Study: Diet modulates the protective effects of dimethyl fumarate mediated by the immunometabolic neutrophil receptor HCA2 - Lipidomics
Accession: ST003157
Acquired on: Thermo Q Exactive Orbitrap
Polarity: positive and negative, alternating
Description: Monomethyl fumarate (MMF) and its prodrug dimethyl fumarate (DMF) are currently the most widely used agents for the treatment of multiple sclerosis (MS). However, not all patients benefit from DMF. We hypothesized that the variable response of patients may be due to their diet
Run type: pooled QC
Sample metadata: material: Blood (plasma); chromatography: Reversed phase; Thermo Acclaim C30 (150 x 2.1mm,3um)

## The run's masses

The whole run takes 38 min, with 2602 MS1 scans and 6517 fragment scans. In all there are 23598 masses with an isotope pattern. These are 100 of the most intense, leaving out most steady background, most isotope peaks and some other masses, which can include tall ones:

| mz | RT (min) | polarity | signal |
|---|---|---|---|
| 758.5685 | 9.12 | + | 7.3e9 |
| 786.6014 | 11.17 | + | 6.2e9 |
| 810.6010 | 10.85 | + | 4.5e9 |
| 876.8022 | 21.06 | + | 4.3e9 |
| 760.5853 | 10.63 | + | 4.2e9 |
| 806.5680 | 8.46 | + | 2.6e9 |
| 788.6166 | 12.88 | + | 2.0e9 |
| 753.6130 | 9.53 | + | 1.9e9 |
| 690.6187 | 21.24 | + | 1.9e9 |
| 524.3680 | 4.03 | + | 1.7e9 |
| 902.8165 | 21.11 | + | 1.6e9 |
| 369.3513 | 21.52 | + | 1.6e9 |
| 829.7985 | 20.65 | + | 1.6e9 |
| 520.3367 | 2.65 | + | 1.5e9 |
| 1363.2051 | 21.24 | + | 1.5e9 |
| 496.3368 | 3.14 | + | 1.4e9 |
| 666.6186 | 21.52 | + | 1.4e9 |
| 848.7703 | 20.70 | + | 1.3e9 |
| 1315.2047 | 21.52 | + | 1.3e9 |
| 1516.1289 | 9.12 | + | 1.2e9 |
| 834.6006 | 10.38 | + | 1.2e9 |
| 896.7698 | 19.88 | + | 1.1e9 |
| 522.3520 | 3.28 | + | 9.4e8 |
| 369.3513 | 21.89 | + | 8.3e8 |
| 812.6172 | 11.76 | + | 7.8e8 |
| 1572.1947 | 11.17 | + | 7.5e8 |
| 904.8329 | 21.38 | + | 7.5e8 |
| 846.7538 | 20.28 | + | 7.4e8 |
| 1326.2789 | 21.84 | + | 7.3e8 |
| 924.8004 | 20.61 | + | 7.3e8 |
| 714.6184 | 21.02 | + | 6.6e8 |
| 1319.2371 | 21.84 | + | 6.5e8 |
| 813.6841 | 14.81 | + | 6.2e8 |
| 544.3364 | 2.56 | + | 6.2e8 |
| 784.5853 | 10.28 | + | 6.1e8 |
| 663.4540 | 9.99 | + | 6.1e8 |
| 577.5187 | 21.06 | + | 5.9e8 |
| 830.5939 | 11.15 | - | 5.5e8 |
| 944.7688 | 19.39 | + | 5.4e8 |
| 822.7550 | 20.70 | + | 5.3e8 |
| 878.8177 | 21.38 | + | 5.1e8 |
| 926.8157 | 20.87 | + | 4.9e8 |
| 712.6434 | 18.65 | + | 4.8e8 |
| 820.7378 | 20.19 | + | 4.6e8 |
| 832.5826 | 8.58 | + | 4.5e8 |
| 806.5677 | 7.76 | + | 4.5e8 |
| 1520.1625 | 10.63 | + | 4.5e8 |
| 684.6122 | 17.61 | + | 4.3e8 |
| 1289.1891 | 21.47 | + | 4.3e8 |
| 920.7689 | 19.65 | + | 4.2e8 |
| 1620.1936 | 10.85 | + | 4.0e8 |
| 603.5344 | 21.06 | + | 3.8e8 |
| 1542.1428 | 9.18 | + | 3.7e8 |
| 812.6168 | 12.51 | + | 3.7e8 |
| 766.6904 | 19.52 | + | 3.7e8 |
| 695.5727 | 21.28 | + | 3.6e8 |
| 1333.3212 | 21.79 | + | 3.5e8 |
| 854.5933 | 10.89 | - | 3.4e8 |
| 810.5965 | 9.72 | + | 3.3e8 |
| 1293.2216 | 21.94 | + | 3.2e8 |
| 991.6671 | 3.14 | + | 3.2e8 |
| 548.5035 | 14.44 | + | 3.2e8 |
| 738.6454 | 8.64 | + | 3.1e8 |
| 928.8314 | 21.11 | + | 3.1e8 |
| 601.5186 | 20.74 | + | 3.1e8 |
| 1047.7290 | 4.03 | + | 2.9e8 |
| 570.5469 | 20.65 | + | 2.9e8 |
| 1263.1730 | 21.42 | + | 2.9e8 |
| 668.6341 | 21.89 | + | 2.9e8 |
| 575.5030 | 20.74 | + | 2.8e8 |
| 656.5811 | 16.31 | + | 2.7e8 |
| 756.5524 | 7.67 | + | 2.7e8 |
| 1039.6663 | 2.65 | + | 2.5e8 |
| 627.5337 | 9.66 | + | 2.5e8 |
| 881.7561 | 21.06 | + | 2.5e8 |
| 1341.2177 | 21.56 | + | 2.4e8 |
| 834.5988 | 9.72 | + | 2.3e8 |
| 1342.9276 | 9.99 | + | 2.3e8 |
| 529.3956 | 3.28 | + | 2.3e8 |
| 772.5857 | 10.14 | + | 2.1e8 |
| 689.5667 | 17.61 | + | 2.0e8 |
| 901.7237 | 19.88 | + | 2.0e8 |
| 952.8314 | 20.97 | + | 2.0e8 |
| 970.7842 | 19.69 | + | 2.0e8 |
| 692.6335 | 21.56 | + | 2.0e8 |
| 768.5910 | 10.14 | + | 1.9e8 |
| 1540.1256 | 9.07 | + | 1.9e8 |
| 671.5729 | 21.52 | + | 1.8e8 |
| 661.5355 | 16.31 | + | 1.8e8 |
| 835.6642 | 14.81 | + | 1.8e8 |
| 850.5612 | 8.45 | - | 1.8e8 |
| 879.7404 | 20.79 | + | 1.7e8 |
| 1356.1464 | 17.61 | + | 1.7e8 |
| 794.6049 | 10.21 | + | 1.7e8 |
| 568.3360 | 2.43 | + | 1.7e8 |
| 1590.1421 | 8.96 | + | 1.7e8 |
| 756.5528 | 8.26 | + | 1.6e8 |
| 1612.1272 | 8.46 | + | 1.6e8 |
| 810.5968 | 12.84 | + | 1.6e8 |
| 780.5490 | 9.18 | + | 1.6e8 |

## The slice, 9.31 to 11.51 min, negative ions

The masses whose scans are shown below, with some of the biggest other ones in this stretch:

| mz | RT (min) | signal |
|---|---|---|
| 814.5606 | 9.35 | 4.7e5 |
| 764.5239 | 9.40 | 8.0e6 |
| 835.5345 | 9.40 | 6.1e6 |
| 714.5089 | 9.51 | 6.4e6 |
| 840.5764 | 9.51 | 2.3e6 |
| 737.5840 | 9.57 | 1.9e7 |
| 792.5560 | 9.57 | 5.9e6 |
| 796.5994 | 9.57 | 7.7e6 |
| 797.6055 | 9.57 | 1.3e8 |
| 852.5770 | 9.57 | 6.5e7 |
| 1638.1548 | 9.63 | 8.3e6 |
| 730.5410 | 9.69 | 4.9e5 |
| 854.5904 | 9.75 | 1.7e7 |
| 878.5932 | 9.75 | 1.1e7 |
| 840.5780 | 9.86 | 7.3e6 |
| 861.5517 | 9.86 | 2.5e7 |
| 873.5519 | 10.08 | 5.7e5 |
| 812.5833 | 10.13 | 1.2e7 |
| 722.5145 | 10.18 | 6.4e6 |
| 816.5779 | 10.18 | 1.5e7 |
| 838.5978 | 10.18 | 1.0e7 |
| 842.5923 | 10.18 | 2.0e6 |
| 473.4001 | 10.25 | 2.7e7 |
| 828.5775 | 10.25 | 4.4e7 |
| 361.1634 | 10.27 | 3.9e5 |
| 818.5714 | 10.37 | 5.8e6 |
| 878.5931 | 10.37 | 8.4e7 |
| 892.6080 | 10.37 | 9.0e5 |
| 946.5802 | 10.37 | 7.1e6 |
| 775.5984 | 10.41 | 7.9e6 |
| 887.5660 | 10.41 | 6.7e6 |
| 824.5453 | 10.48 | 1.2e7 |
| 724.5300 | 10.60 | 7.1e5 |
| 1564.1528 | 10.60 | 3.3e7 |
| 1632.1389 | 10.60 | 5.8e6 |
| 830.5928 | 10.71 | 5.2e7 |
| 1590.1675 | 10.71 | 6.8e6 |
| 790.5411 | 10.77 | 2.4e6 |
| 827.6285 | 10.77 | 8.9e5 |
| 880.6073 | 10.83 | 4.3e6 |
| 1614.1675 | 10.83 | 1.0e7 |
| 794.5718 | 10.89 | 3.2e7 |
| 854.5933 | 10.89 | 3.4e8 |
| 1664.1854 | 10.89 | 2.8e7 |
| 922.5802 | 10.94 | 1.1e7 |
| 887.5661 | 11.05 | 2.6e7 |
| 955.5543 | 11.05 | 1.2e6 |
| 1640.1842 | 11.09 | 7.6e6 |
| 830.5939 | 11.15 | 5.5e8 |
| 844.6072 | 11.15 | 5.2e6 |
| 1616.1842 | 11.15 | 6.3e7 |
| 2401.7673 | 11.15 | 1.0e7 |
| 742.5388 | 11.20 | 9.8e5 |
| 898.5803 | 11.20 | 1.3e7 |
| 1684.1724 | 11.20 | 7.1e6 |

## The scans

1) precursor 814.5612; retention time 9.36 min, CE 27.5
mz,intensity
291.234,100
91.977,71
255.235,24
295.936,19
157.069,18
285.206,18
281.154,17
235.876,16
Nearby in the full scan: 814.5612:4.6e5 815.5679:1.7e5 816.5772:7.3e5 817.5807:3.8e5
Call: The ion is C44H81NO10P-. Class: Glycerophospholipids.
Peak assignments:
  291.234: C19H31O2-
  285.206: C16H29O4-
  255.235: C16H31O2-

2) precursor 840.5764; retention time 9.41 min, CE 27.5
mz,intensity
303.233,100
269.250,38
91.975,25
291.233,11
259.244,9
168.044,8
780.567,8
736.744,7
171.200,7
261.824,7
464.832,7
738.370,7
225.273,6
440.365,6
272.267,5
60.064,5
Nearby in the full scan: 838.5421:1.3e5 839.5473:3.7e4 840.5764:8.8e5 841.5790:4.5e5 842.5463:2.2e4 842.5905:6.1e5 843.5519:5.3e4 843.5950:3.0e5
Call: Likely formula C45H82NO8P ([M+HCOO]-, ion C46H83NO10P-). Class: Glycerophospholipids.
Peak assignments:
  303.233: C20H31O2-
  291.233: C19H31O2-
  269.250: C17H33O2-
  259.244: C19H31-
  168.044: C4H11NO4P-

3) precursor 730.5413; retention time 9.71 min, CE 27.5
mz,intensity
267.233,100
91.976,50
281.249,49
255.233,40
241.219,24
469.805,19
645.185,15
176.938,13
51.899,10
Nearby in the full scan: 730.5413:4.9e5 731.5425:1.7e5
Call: Likely formula C40H78NO8P ([M-H]-, ion C40H77NO8P-). Class: Glycerophospholipids.
Peak assignments:
  281.249: C18H33O2-
  267.233: C17H31O2-
  255.233: C16H31O2-
  241.219: C15H29O2-

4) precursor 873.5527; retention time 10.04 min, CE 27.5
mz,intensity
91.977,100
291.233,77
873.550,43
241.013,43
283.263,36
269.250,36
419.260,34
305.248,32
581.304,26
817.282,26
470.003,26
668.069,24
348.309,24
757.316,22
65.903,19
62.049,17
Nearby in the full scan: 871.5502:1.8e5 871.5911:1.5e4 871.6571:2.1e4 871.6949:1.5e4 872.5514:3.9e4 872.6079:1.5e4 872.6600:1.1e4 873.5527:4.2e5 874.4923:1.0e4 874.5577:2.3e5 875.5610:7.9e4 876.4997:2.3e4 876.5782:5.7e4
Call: PI 37:3, C46H83O13P, [M-H]-; phosphatidylinositol by its class-specific fragments.
Peak assignments:
  873.550: C46H82O13P- (precursor)
  305.248: C20H33O2-
  291.233: C19H31O2-
  283.263: C18H35O2-
  269.250: C17H33O2-
  241.013: C6H10O8P-

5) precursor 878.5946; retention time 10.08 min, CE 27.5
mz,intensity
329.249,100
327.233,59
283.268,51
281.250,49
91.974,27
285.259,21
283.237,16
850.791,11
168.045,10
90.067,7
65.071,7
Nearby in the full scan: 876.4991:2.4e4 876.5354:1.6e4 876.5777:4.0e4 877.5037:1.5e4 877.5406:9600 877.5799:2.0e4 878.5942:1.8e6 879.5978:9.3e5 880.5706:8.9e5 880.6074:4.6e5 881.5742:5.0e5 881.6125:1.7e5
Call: Likely formula C48H84NO8P ([M+HCOO]-, ion C49H85NO10P-). Class: Glycerophospholipids.
Peak assignments:
  329.249: C22H33O2-
  285.259: C21H33-
  281.250: C18H33O2-
  168.045: C4H11NO4P-

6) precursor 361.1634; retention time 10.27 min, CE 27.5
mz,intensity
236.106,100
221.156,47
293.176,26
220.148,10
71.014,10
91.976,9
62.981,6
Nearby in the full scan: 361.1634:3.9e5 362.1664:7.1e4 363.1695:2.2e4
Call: Likely formula C17H26O4 ([M-H+HCOONa]-, ion C18H26NaO6-). This ion alone may not settle the call.
Peak assignments:
  236.106: C13H16O4-•
  221.156: C14H21O2-
  71.014: C3H3O2-

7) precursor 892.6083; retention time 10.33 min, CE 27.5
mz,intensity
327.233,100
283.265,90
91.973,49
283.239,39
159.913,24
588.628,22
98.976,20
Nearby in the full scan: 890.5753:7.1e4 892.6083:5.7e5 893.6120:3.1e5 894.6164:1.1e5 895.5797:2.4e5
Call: Lipid PC 40:6 (C48H84NO8P, [M+CH3COO]-); chains and positions are not fixed.
Peak assignments:
  283.265: C18H35O2-

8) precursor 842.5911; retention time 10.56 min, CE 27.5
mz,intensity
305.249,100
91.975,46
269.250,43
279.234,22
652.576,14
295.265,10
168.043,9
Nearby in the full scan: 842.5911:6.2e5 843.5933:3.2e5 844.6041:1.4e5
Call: Ion formula probably C46H85NO10P-.
Peak assignments:
  305.249: C20H33O2-
  295.265: C19H35O2-
  279.234: C18H31O2-
  269.250: C17H33O2-
  168.043: C4H11NO4P-

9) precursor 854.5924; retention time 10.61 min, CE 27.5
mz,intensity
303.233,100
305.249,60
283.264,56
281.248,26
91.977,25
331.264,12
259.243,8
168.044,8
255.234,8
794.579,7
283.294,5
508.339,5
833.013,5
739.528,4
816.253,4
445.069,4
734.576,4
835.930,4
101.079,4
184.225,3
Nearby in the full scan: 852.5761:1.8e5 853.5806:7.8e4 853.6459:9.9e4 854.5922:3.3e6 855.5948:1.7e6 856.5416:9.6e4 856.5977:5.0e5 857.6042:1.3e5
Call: phosphatidylcholine; PC 38:4; C46H84NO8P; [M+HCOO]-.
Peak assignments:
  739.528: C42H76O8P-
  508.339: C25H51NO7P-
  331.264: C22H35O2-
  305.249: C20H33O2-
  303.233: C20H31O2-
  283.264: C18H35O2-
  281.248: C18H33O2-
  259.243: C19H31-
  255.234: C16H31O2-
  168.044: C4H11NO4P-

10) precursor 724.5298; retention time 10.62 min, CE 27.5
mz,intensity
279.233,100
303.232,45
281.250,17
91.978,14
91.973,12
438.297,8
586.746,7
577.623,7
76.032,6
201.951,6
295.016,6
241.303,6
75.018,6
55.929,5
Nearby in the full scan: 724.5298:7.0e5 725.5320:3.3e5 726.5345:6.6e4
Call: Likely formula C41H76NO7P ([M-H]-, ion C41H75NO7P-). Class: Glycerophospholipids.
Peak assignments:
  303.232: C20H31O2-
  281.250: C18H33O2-
  279.233: C18H31O2-

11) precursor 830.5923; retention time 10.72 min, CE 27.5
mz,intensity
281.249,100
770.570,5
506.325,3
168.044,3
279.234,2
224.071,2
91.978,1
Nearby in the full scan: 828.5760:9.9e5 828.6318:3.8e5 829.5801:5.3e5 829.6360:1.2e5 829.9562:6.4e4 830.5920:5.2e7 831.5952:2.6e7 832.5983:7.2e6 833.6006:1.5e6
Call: [M+HCOO]- of PC 18:1_18:1, C44H84NO8P (rule-based lipid annotation).
Peak assignments:
  770.570: C43H81NO8P-
  281.249: C18H33O2-

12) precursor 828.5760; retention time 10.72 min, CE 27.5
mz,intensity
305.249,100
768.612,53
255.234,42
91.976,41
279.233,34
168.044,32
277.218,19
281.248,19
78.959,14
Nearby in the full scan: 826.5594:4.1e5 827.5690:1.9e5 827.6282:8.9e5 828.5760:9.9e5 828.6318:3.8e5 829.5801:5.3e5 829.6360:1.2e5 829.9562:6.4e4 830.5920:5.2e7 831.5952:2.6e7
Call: Likely formula C44H82NO8P ([M+HCOO]-, ion C45H83NO10P-). Class: Glycerophospholipids.
Peak assignments:
  305.249: C20H33O2-
  281.248: C18H33O2-
  279.233: C18H31O2-
  277.218: C18H29O2-
  255.234: C16H31O2-
  168.044: C4H11NO4P-
  78.959: O3P-

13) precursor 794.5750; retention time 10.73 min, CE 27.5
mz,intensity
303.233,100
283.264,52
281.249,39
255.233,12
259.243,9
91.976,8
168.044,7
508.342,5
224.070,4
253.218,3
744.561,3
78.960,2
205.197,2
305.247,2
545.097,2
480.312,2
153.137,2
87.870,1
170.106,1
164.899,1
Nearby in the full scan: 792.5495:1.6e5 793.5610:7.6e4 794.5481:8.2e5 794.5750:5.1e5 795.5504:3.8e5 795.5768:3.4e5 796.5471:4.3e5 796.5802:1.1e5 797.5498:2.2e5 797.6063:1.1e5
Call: The ion is C45H81NO8P-. Class: Glycerophospholipids.
Peak assignments:
  508.342: C25H51NO7P-
  303.233: C20H31O2-
  283.264: C18H35O2-
  281.249: C18H33O2-
  259.243: C19H31-
  255.233: C16H31O2-
  224.070: C7H15NO5P-
  168.044: C4H11NO4P-

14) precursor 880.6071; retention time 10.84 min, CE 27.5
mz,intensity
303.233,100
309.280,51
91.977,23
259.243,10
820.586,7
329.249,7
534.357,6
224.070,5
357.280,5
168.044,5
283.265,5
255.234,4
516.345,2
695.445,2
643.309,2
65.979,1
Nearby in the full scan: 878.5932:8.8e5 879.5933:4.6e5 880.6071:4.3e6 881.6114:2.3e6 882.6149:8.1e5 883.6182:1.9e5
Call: PC 20:1_20:4, C48H86NO8P, [M+HCOO]-; phosphatidylcholine by its class-specific fragments. Double-bond positions are not determined.
Peak assignments:
  820.586: C47H83NO8P-
  534.357: C27H53NO7P-
  357.280: C24H37O2-
  329.249: C22H33O2-
  309.280: C20H37O2-
  303.233: C20H31O2-
  283.265: C18H35O2-
  259.243: C19H31-
  224.070: C7H15NO5P-
  168.044: C4H11NO4P-

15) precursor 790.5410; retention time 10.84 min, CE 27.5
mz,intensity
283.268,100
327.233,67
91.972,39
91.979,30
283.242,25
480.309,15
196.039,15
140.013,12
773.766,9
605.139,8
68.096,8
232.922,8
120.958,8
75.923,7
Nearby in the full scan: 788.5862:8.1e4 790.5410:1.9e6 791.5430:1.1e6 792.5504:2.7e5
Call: Lipid: PE 18:0_22:6 (C45H78NO8P, [M-H]-).
Peak assignments:
  480.309: C23H47NO7P-
  196.039: C5H11NO5P-
  140.013: C2H7NO4P-

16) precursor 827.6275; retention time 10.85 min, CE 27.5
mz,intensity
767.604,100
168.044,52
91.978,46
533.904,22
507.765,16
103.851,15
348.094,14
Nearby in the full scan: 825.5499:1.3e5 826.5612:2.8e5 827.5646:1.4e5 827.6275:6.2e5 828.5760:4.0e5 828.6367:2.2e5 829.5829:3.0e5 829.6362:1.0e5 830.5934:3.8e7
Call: Fragments are those of a sphingomyelin. Mass fits SM 40:3;O2, C45H87N2O6P, as [M+HCOO]-.
Peak assignments:
  168.044: C4H11NO4P-

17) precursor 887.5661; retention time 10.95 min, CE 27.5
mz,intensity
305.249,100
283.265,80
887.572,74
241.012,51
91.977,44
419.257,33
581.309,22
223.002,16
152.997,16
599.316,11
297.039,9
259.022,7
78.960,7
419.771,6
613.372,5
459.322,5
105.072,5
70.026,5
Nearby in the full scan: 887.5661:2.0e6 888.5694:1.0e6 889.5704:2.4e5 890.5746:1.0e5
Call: [M-H]- of PI 18:0_20:3, C47H85O13P (rule-based lipid annotation).
Peak assignments:
  887.572: C47H84O13P- (precursor)
  613.372: C29H58O11P-
  581.309: C27H50O11P-
  419.257: C21H40O6P-
  305.249: C20H33O2-
  297.039: C9H14O9P-
  283.265: C18H35O2-
  259.022: C6H12O9P-
  241.012: C6H10O8P-
  223.002: C6H8O7P-
  152.997: C3H6O5P-
  105.072: C8H9-
  78.960: O3P-

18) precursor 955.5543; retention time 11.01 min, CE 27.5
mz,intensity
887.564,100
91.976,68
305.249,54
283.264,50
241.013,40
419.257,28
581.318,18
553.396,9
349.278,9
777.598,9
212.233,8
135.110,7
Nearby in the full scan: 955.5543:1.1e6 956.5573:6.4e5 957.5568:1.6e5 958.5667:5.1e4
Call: Elutes with scan 17, and the two masses fit one molecule, C47H85O13P, as [M-H]- there and [M-H+HCOONa]- here. Lipid PI 38:3 (C47H85O13P, [M-H+HCOONa]-); chains and positions are not fixed. This ion alone may not settle the call.
Peak assignments:
  553.396: C28H57O10-
  349.278: C22H37O3-
  283.264: C18H35O2-

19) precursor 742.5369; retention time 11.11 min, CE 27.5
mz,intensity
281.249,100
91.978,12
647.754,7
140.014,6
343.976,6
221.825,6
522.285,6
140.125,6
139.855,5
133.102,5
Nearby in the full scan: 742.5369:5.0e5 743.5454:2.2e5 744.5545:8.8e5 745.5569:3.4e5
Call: Fragments are those of a phosphatidylethanolamine. Mass fits PE 18:1_18:1, C41H78NO8P, as [M-H]-.
Peak assignments:
  281.249: C18H33O2-
  133.102: C10H13-

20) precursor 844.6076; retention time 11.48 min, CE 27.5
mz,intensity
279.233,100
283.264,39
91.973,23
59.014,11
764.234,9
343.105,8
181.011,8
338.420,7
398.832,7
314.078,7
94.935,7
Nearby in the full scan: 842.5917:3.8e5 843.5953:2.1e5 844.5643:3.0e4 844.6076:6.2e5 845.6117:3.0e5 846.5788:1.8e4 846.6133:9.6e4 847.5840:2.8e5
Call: The ion is C46H87NO10P-. Class: Glycerophospholipids.
Peak assignments:
  283.264: C18H35O2-
  279.233: C18H31O2-
  59.014: C2H3O2-

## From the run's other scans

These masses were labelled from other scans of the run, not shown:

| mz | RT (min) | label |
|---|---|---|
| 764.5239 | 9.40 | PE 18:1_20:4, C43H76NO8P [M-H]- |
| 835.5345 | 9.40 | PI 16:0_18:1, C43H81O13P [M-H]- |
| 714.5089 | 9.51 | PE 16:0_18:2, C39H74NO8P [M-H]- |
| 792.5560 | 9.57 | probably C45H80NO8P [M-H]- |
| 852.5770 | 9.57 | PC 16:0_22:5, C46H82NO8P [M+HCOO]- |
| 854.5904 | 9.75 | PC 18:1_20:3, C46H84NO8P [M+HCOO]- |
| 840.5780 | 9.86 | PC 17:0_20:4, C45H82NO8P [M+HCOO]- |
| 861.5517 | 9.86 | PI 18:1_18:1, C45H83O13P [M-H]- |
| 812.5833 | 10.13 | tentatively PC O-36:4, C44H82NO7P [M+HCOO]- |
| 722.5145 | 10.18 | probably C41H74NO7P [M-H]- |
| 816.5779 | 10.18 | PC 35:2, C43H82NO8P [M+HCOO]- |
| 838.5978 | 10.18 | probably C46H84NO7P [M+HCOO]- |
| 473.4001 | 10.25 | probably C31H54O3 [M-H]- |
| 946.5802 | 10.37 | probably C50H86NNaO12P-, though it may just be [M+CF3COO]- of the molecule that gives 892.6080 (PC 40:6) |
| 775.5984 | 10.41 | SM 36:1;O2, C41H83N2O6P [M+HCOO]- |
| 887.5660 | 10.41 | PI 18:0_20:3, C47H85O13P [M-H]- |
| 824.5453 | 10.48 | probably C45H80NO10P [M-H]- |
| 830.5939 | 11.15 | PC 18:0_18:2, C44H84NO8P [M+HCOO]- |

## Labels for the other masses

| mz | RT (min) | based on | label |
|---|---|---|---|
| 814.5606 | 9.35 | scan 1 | C44H81NO10P- |
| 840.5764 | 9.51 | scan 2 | probably C45H82NO8P [M+HCOO]- |
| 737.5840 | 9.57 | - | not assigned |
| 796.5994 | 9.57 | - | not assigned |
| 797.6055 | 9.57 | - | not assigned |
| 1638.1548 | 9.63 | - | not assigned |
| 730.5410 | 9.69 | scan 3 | probably C40H78NO8P [M-H]- |
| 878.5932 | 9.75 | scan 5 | probably C48H84NO8P [M+HCOO]- |
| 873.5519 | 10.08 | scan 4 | PI 37:3, C46H83O13P [M-H]- |
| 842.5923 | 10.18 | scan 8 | tentatively C46H85NO10P- |
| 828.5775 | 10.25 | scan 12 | probably C44H82NO8P [M+HCOO]- |
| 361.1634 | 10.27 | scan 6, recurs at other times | probably C17H26O4 [M-H+HCOONa]- (perhaps background, or a peak's tail) |
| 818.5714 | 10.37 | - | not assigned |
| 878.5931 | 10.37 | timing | probably [M+HCOO]- of the molecule that gives 892.6080 (PC 40:6) |
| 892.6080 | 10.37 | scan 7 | PC 40:6, C48H84NO8P [M+CH3COO]- |
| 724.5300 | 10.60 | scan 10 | probably C41H76NO7P [M-H]- |
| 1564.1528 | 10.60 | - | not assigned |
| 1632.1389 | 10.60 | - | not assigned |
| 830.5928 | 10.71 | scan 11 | PC 18:1_18:1, C44H84NO8P [M+HCOO]- |
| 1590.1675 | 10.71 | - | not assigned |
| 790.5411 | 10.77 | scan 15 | PE 18:0_22:6, C45H78NO8P [M-H]- |
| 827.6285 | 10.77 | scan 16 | SM 40:3;O2, C45H87N2O6P [M+HCOO]- |
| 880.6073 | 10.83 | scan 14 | PC 20:1_20:4, C48H86NO8P [M+HCOO]- |
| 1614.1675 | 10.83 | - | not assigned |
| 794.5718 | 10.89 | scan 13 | C45H81NO8P- |
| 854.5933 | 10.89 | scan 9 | PC 38:4, C46H84NO8P [M+HCOO]- |
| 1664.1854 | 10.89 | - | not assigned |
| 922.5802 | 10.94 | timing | probably [M+HCOO+HCOONa]- of the molecule that gives 854.5933 (PC 38:4) |
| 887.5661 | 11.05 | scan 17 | PI 18:0_20:3, C47H85O13P [M-H]- |
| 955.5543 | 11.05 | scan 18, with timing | probably [M-H+HCOONa]- of the molecule that gives 887.5661 (PI 18:0_20:3) |
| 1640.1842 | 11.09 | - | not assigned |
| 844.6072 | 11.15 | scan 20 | C46H87NO10P- |
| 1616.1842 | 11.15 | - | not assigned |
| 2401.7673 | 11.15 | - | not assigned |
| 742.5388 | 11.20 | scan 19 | PE 18:1_18:1, C41H78NO8P [M-H]- |
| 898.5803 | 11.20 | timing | probably [M+HCOO+HCOONa]- of the molecule that gives 830.5939 (PC 18:0_18:2) |
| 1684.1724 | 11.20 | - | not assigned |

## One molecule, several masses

- At 10.37 min, 2 masses probably come from one molecule, PC 40:6 (C48H84NO8P): 892.6080 [M+CH3COO]- and 878.5931 [M+HCOO]-.
- At 10.89 min, 2 masses probably come from one molecule, PC 38:4 (C46H84NO8P): 854.5933 [M+HCOO]- and 922.5802 [M+HCOO+HCOONa]-.
- At 11.05 min, 2 masses probably come from one molecule, PI 18:0_20:3 (C47H85O13P): 887.5661 [M-H]- and 955.5543 [M-H+HCOONa]-.
- At 11.15 min, 2 masses probably come from one molecule, PC 18:0_18:2 (C44H84NO8P): 830.5939 [M+HCOO]- and 898.5803 [M+HCOO+HCOONa]-.